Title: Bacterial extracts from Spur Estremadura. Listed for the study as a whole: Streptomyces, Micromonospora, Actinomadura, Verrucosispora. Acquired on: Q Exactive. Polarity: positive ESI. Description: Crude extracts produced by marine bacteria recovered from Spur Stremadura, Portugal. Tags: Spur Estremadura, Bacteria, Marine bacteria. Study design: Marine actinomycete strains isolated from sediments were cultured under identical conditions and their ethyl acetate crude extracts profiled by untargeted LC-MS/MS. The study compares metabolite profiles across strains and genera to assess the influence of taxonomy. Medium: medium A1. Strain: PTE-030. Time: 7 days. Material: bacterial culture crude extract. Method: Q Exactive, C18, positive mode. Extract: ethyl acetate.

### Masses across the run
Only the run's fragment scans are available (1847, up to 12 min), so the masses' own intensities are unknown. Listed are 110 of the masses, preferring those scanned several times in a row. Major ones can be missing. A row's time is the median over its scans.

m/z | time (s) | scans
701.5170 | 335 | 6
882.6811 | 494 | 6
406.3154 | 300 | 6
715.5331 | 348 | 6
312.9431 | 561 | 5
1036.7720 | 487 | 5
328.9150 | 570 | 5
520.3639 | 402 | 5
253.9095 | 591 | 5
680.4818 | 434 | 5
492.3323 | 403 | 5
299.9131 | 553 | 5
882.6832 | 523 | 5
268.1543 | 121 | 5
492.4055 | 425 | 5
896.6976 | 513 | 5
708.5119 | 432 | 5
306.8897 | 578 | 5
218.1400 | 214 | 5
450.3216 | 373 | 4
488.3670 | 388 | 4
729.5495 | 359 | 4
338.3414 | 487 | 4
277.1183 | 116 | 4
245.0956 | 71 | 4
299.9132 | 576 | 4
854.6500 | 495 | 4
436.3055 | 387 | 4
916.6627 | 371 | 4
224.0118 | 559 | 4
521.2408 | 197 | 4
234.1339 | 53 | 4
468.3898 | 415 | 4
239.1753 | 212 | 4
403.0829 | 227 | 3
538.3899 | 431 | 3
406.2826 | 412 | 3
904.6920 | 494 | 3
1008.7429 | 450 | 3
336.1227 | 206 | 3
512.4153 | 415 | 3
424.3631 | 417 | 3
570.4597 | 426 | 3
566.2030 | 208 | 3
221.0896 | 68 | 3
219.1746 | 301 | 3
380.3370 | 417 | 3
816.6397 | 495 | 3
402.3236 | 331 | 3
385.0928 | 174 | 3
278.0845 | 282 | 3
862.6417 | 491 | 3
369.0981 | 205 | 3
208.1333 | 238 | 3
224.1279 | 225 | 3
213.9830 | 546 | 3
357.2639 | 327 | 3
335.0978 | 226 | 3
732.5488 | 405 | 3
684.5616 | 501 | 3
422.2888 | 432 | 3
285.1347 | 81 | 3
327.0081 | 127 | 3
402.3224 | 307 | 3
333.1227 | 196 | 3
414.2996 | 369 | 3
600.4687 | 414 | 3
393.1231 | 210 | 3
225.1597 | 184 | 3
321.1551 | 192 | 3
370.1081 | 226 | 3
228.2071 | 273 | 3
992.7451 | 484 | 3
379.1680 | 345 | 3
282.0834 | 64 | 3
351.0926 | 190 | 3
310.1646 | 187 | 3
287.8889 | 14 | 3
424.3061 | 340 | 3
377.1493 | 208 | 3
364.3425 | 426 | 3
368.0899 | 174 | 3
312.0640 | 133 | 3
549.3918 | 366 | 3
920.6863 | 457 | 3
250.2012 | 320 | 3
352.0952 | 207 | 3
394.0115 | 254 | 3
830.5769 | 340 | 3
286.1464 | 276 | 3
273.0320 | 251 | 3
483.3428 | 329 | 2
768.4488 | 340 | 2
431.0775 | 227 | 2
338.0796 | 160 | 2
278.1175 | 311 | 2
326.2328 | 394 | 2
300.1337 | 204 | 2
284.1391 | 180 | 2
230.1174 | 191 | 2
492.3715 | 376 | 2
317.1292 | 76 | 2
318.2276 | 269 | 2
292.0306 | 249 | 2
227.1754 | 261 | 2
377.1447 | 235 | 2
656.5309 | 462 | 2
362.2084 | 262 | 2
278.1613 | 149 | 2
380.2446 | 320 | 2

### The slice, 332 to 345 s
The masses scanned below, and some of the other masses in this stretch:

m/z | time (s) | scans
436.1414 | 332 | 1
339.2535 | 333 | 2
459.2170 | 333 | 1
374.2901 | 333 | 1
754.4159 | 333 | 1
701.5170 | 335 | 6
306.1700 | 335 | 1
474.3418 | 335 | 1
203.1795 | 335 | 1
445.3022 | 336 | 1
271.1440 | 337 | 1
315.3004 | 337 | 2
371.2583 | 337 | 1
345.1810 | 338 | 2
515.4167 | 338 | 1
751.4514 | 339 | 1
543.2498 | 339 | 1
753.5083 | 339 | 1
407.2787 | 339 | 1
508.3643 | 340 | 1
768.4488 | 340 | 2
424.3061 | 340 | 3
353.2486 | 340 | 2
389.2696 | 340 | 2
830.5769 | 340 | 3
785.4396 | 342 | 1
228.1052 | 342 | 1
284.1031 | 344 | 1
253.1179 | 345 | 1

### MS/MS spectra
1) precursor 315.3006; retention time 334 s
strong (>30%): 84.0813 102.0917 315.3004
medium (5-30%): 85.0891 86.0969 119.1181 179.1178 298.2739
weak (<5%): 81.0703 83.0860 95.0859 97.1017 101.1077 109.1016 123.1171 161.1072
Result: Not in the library, but it fragments like Lys-C13:0 (CCCCCCCCCCCCC(=O)NC(CCCCN)C(=O)O) offset by -27.9949 = -CO. That gives C18H38N2O2 ([M+H]+). Treat the relationship as a lead only.
Fragment ions:
  84.0813 C5H10N+
  95.0859 C7H11+
  97.1017 C7H13+
  101.1077 C5H13N2+
  102.0917 C5H12NO+
  109.1016 C8H13+
  119.1181 C5H15N2O+
  123.1171 C9H15+
  315.3004 precursor

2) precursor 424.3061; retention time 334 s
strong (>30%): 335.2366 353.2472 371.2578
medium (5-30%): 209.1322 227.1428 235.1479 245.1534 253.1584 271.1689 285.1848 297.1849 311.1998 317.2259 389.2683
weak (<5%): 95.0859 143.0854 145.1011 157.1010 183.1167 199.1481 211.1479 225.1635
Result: Tentatively 7-Ketodeoxycholic acid, CC(CCC(=O)O)C1CCC2C3C(=O)CC4CC(O)CCC4(C)C3CC(O)C12C (C24H38O5, [M+NH4]+).
Candidates for C24H38O5 [M+NH4]+, with the chance of each:
  7-Ketodeoxycholic acid, CC(CCC(=O)O)C1CCC2C3C(=O)CC4CC(O)CCC4(C)C3CC(O)C12C, p=0.66
  none of these, p=0.34
Fragment ions:
  199.1481 C15H19+
  209.1322 C16H17+
  225.1635 C17H21+
  227.1428 C16H19O+
  311.1998 C21H27O2+
  335.2366 C24H31O+
  353.2472 C24H33O2+
  371.2578 C24H35O3+ (loss of 2 H2O + NH3)
  389.2683 C24H37O4+ (loss of H2O + NH3)

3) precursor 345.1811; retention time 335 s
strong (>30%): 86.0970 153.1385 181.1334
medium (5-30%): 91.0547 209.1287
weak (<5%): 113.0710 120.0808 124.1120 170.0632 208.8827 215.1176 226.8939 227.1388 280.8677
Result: C19H25N2O4+; most likely C19H24N2O4 as [M+H]+. No structure assigned.
Fragment ions:
  86.0970 C5H12N+
  91.0547 C7H7+
  153.1385 C9H17N2+
  181.1334 C10H17N2O+
  209.1287 C11H17N2O2+
  227.1388 C11H19N2O3+

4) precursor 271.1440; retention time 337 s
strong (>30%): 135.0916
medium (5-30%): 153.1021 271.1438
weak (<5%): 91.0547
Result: C16H19N2O2+; most likely C16H18N2O2 as [M+H]+. No structure assigned.
Candidates for C16H18N2O2 [M+H]+, with the chance of each:
  (3,5,6-trimethylpyrazin-2-yl)methyl 2-phenylacetate, Cc1nc(C)c(COC(=O)Cc2ccccc2)nc1C, p=0.13
  none of these, p=0.87
Fragment ions:
  135.0916 C8H11N2+
  153.1021 C8H13N2O+
  271.1438 precursor

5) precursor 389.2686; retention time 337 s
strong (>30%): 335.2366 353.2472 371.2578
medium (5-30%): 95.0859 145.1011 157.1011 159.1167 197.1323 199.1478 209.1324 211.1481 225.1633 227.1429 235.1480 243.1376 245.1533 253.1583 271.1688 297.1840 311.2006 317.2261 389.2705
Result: Comes out with scan 2, and the two masses fit one molecule, C24H38O5, as [M+NH4]+ there and [M+H-H2O]+ here. The ion is then C24H37O4+.
Fragment ions:
  95.0859 C7H11+
  145.1011 C11H13+
  157.1011 C12H13+
  159.1167 C12H15+
  197.1323 C15H17+
  199.1478 C15H19+
  209.1324 C16H17+
  211.1481 C16H19+
  225.1633 C17H21+
  227.1429 C16H19O+
  243.1376 C16H19O2+
  245.1533 C16H21O2+
  271.1688 C18H23O2+
  311.2006 C21H27O2+
  317.2261 C24H29+
  335.2366 C24H31O+ (loss of 3 H2O)
  353.2472 C24H33O2+ (loss of 2 H2O)
  371.2578 C24H35O3+ (loss of H2O)
  389.2705 precursor

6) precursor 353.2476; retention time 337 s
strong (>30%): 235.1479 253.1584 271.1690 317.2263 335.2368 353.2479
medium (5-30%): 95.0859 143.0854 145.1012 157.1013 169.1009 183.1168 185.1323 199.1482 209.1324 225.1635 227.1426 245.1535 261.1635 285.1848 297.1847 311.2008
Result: The ion is C24H33O2+. Likely class: Steroids and steroid derivatives.
Fragment ions:
  95.0859 C7H11+
  143.0854 C11H11+
  145.1012 C11H13+
  157.1013 C12H13+
  169.1009 C13H13+
  183.1168 C14H15+
  185.1323 C14H17+
  199.1482 C15H19+
  209.1324 C16H17+
  225.1635 C17H21+
  227.1426 C16H19O+
  235.1479 C18H19+
  245.1535 C16H21O2+
  253.1584 C18H21O+
  271.1690 C18H23O2+ (loss of C6H10)
  285.1848 C19H25O2+ (loss of C5H8)
  297.1847 C20H25O2+ (loss of C4H8)
  311.2008 C21H27O2+ (loss of C3H6)
  317.2263 C24H29+ (loss of 2 H2O)
  335.2368 C24H31O+ (loss of H2O)
  353.2479 precursor

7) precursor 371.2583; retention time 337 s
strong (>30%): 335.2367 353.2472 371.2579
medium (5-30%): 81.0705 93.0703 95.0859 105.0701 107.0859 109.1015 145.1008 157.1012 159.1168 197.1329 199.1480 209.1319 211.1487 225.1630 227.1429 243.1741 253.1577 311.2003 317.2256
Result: Comes out with scan 2, and the two masses fit one molecule, C24H38O5, as [M+NH4]+ there and [M+H-2H2O]+ here. So this ion is probably C24H35O3+.
Fragment ions:
  81.0705 C6H9+
  93.0703 C7H9+
  95.0859 C7H11+
  105.0701 C8H9+
  107.0859 C8H11+
  109.1015 C8H13+
  145.1008 C11H13+
  157.1012 C12H13+
  159.1168 C12H15+
  197.1329 C15H17+
  199.1480 C15H19+
  209.1319 C16H17+
  211.1487 C16H19+
  225.1630 C17H21+
  227.1429 C16H19O+
  243.1741 C17H23O+
  253.1577 C18H21O+
  317.2256 C24H29+ (loss of 3 H2O)
  335.2367 C24H31O+ (loss of 2 H2O)
  353.2472 C24H33O2+ (loss of H2O)
  371.2579 precursor

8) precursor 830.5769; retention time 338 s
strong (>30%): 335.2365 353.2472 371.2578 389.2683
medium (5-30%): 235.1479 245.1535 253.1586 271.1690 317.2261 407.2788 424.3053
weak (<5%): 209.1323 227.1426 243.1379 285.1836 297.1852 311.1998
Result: Elutes with scan 2, and the two masses fit one molecule, C24H38O5, as [M+NH4]+ there and [2M+NH4]+ here. The ion is then C48H80NO10+.
Fragment ions:
  235.1479 C18H19+
  245.1535 C16H21O2+
  253.1586 C18H21O+
  271.1690 C18H23O2+
  297.1852 C20H25O2+
  317.2261 C24H29+
  335.2365 C24H31O+
  353.2472 C24H33O2+
  371.2578 C24H35O3+
  389.2683 C24H37O4+
  407.2788 C24H39O5+
  424.3053 C24H42NO5+

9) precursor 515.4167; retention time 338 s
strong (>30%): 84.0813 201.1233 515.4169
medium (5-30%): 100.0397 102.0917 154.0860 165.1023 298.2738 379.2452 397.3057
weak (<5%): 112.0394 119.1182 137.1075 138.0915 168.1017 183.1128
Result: Formula candidates: C27H55N4O5+ 0.22. Fragments with one fitting formula: 165.1023 C9H13N2O+, 102.0917 C5H12NO+, 100.0397 C4H6NO2+, 84.0813 C5H10N+. Often a marker: 84.0813 (lysine or pipecolate immonium); isomers are possible.

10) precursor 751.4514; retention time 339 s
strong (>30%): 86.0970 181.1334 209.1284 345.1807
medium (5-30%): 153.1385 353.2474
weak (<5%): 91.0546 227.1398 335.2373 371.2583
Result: Fragments with one fitting formula: 153.1385 C9H17N2+, 86.0970 C5H12N+. Often a marker: 86.0970 (leucine or isoleucine immonium); isomers are possible.

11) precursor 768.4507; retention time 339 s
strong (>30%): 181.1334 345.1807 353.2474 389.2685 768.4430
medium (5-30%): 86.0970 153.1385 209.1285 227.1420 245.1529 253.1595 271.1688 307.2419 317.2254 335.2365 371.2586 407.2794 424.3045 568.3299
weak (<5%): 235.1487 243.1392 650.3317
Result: Fragments with one fitting formula: 153.1385 C9H17N2+, 86.0970 C5H12N+. Often a marker: 86.0970 (leucine or isoleucine immonium); isomers are possible.

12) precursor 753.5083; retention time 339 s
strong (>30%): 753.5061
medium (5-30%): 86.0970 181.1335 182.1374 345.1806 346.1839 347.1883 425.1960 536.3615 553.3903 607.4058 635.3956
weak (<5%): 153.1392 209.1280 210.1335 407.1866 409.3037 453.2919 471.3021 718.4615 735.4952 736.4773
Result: Neutral losses: H2O to 735.4952. Fragments with one fitting formula: 153.1392 C9H17N2+, 86.0970 C5H12N+. Often a marker: 86.0970 (leucine or isoleucine immonium); isomers are possible.

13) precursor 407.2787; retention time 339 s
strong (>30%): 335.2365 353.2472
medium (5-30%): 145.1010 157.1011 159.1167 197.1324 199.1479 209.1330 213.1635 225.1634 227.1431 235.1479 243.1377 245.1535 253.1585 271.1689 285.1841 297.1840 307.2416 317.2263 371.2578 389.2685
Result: Comes out with scan 2, and together they fit one molecule, C24H38O5, as [M+NH4]+ there and [M+H]+ here. Going by this scan only: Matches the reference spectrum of 3-alpha-7-beta-12-keto. Formula C24H38O5, ion [M+H]+, structure CC(CCC(=O)O)C1CCC2C3C(O)CC4CC(O)CCC4(C)C3CC(=O)C12C. No standard was run, so an isomer is possible.
Fragment ions:
  145.1010 C11H13+
  157.1011 C12H13+
  159.1167 C12H15+
  197.1324 C15H17+
  199.1479 C15H19+
  209.1330 C16H17+
  213.1635 C16H21+
  245.1535 C16H21O2+
  307.2416 C23H31+
  317.2263 C24H29+
  335.2365 C24H31O+
  353.2472 C24H33O2+ (loss of 3 H2O)
  371.2578 C24H35O3+ (loss of 2 H2O)
  389.2685 C24H37O4+ (loss of H2O)

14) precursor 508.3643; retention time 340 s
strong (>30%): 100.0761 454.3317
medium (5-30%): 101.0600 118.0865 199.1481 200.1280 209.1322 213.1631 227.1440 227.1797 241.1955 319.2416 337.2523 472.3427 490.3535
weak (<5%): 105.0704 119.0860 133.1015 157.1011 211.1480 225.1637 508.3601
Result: C29H50NO6+; most likely C29H49NO6 as [M+H]+. No structure assigned.
Fragment ions:
  100.0761 C5H10NO+
  101.0600 C5H9O2+
  118.0865 C5H12NO2+
  199.1481 C15H19+
  200.1280 C10H18NO3+
  209.1322 C16H17+
  213.1631 C16H21+
  227.1440 C16H19O+
  227.1797 C17H23+
  241.1955 C18H25+
  454.3317 C29H44NO3+ (loss of 3 H2O)
  472.3427 C29H46NO4+ (loss of 2 H2O)
  490.3535 C29H48NO5+ (loss of H2O)
  508.3601 precursor

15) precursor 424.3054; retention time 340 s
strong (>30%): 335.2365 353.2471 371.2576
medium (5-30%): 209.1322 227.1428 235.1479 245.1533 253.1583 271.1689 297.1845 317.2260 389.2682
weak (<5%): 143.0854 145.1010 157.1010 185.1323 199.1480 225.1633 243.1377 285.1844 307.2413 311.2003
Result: Appears at about the same time as scan 13, and the two masses fit one molecule, C24H38O5, as [M+H]+ there and [M+NH4]+ here. From this scan alone: Tentatively 7-Ketodeoxycholic acid, CC(CCC(=O)O)C1CCC2C3C(=O)CC4CC(O)CCC4(C)C3CC(O)C12C (C24H38O5, [M+NH4]+).
Candidates for C24H38O5 [M+NH4]+, with the chance of each:
  7-Ketodeoxycholic acid, CC(CCC(=O)O)C1CCC2C3C(=O)CC4CC(O)CCC4(C)C3CC(O)C12C, p=0.66
  none of these, p=0.34
Fragment ions:
  209.1322 C16H17+
  225.1633 C17H21+
  227.1428 C16H19O+
  307.2413 C23H31+
  311.2003 C21H27O2+
  335.2365 C24H31O+
  353.2471 C24H33O2+
  371.2576 C24H35O3+ (loss of 2 H2O + NH3)
  389.2682 C24H37O4+ (loss of H2O + NH3)

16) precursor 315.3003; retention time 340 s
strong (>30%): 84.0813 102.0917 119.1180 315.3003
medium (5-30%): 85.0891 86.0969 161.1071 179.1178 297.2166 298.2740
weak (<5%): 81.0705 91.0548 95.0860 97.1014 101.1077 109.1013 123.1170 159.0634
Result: Level 3: related to the [M+H]+ ion of Lys-C13:0, CCCCCCCCCCCCC(=O)NC(CCCCN)C(=O)O, with -CO (-27.9949 Da). So [M+H]+ of C18H38N2O2. The link is tentative.
Fragment ions:
  84.0813 C5H10N+
  95.0860 C7H11+
  97.1014 C7H13+
  101.1077 C5H13N2+
  102.0917 C5H12NO+
  109.1013 C8H13+
  119.1180 C5H15N2O+
  123.1170 C9H15+
  315.3003 precursor

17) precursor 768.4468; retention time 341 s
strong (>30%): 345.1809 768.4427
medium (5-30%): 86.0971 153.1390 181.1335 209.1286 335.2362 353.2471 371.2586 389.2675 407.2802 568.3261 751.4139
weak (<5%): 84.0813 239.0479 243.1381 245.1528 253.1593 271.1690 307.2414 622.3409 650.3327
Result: Fragments with one fitting formula: 153.1390 C9H17N2+, 86.0971 C5H12N+, 84.0813 C5H10N+. Often a marker: 86.0971 (leucine or isoleucine immonium); isomers are possible.

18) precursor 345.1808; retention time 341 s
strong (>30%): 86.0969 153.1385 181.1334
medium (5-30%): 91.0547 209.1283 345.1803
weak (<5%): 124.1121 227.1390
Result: C19H25N2O4+; most likely C19H24N2O4 as [M+H]+. No structure assigned.
Fragment ions:
  86.0969 C5H12N+
  91.0547 C7H7+
  153.1385 C9H17N2+
  181.1334 C10H17N2O+
  209.1283 C11H17N2O2+
  227.1390 C11H19N2O3+
  345.1803 precursor

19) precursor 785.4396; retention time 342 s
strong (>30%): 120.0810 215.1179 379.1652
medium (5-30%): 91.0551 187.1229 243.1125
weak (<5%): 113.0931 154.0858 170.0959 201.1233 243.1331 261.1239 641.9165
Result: Ion formula probably C47H57N6O5+.
Fragment ions:
  91.0551 C7H7+
  120.0810 C8H10N+
  170.0959 C12H12N+
  187.1229 C12H15N2+
  201.1233 C9H17N2O3+
  215.1179 C13H15N2O+
  243.1125 C14H15N2O2+
  261.1239 C14H17N2O3+

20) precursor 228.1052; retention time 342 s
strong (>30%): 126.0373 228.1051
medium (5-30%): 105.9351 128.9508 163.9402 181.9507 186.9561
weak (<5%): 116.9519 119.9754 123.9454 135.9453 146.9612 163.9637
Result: C11H18NO2S+; most likely C11H17NO2S as [M+H]+. No structure assigned.
Fragment ions:
  126.0373 C6H8NS+
  228.1051 precursor

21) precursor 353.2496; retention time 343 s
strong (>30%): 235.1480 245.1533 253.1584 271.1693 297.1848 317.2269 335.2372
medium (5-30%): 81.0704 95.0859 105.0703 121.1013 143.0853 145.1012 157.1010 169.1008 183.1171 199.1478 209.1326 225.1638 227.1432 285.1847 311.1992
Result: The ion is C24H33O2+.
Fragment ions:
  81.0704 C6H9+
  95.0859 C7H11+
  105.0703 C8H9+
  121.1013 C9H13+
  143.0853 C11H11+
  145.1012 C11H13+
  157.1010 C12H13+
  169.1008 C13H13+
  183.1171 C14H15+
  199.1478 C15H19+
  209.1326 C16H17+
  225.1638 C17H21+
  227.1432 C16H19O+
  235.1480 C18H19+
  245.1533 C16H21O2+
  253.1584 C18H21O+
  271.1693 C18H23O2+ (loss of C6H10)
  285.1847 C19H25O2+ (loss of C5H8)
  297.1848 C20H25O2+ (loss of C4H8)
  311.1992 C21H27O2+ (loss of C3H6)
  317.2269 C24H29+ (loss of 2 H2O)
  335.2372 C24H31O+ (loss of H2O)

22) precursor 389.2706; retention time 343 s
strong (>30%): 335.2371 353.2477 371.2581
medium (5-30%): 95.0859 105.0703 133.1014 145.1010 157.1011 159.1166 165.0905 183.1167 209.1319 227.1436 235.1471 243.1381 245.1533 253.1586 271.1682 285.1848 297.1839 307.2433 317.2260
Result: Comes out with scan 13, and the two masses fit one molecule, C24H38O5, as [M+H]+ there and [M+H-H2O]+ here. So this ion is probably C24H37O4+.
Fragment ions:
  95.0859 C7H11+
  105.0703 C8H9+
  133.1014 C10H13+
  145.1010 C11H13+
  157.1011 C12H13+
  159.1166 C12H15+
  165.0905 C10H13O2+
  183.1167 C14H15+
  209.1319 C16H17+
  227.1436 C16H19O+
  243.1381 C16H19O2+
  245.1533 C16H21O2+
  271.1682 C18H23O2+
  285.1848 C19H25O2+
  307.2433 C23H31+
  317.2260 C24H29+
  335.2371 C24H31O+ (loss of 3 H2O)
  353.2477 C24H33O2+ (loss of 2 H2O)
  371.2581 C24H35O3+ (loss of H2O)

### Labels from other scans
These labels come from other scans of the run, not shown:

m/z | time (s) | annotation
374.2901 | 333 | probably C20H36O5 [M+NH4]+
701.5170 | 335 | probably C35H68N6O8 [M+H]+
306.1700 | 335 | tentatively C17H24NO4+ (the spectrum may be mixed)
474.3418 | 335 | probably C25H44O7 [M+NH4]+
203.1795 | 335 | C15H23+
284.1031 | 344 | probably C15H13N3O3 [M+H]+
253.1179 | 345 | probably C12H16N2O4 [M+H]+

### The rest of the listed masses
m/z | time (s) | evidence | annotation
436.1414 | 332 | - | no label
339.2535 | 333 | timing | probably [M+H-H2O]+ of the molecule that gives 374.2901 (C20H36O5)
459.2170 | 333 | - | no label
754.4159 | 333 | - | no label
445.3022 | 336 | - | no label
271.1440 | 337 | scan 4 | probably C16H18N2O2 [M+H]+
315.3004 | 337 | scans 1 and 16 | probably C18H38N2O2 [M+H]+
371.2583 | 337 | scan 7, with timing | probably [M+H-2H2O]+ of the molecule that gives 407.2787 (putatively 3-alpha-7-beta-12-keto)
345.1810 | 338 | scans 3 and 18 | probably C19H24N2O4 [M+H]+
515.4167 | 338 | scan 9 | no label
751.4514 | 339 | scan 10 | no label
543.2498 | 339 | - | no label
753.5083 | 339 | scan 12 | no label
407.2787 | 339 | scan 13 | putatively 3-alpha-7-beta-12-keto, C24H38O5 [M+H]+
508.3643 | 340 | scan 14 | probably C29H49NO6 [M+H]+
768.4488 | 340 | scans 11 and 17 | no label
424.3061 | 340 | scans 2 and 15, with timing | tentatively 7-Ketodeoxycholic acid, C24H38O5 [M+NH4]+, though it may just be [M+NH4]+ of the molecule that gives 407.2787 (putatively 3-alpha-7-beta-12-keto)
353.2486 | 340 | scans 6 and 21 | C24H33O2+
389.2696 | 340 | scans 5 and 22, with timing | probably [M+H-H2O]+ of the molecule that gives 407.2787 (putatively 3-alpha-7-beta-12-keto)
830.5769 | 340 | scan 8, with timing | probably [2M+NH4]+ of the molecule that gives 407.2787 (putatively 3-alpha-7-beta-12-keto)
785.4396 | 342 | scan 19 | tentatively C47H57N6O5+
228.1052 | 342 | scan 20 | probably C11H17NO2S [M+H]+

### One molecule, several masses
- At 333 s, 2 masses probably come from one molecule, C20H36O5: 374.2901 [M+NH4]+ and 339.2535 [M+H-H2O]+.
- At 339 s, 4 masses probably come from one molecule, putatively 3-alpha-7-beta-12-keto (C24H38O5): 407.2787 [M+H]+, 389.2696 [M+H-H2O]+, 371.2583 [M+H-2H2O]+ and 830.5769 [2M+NH4]+.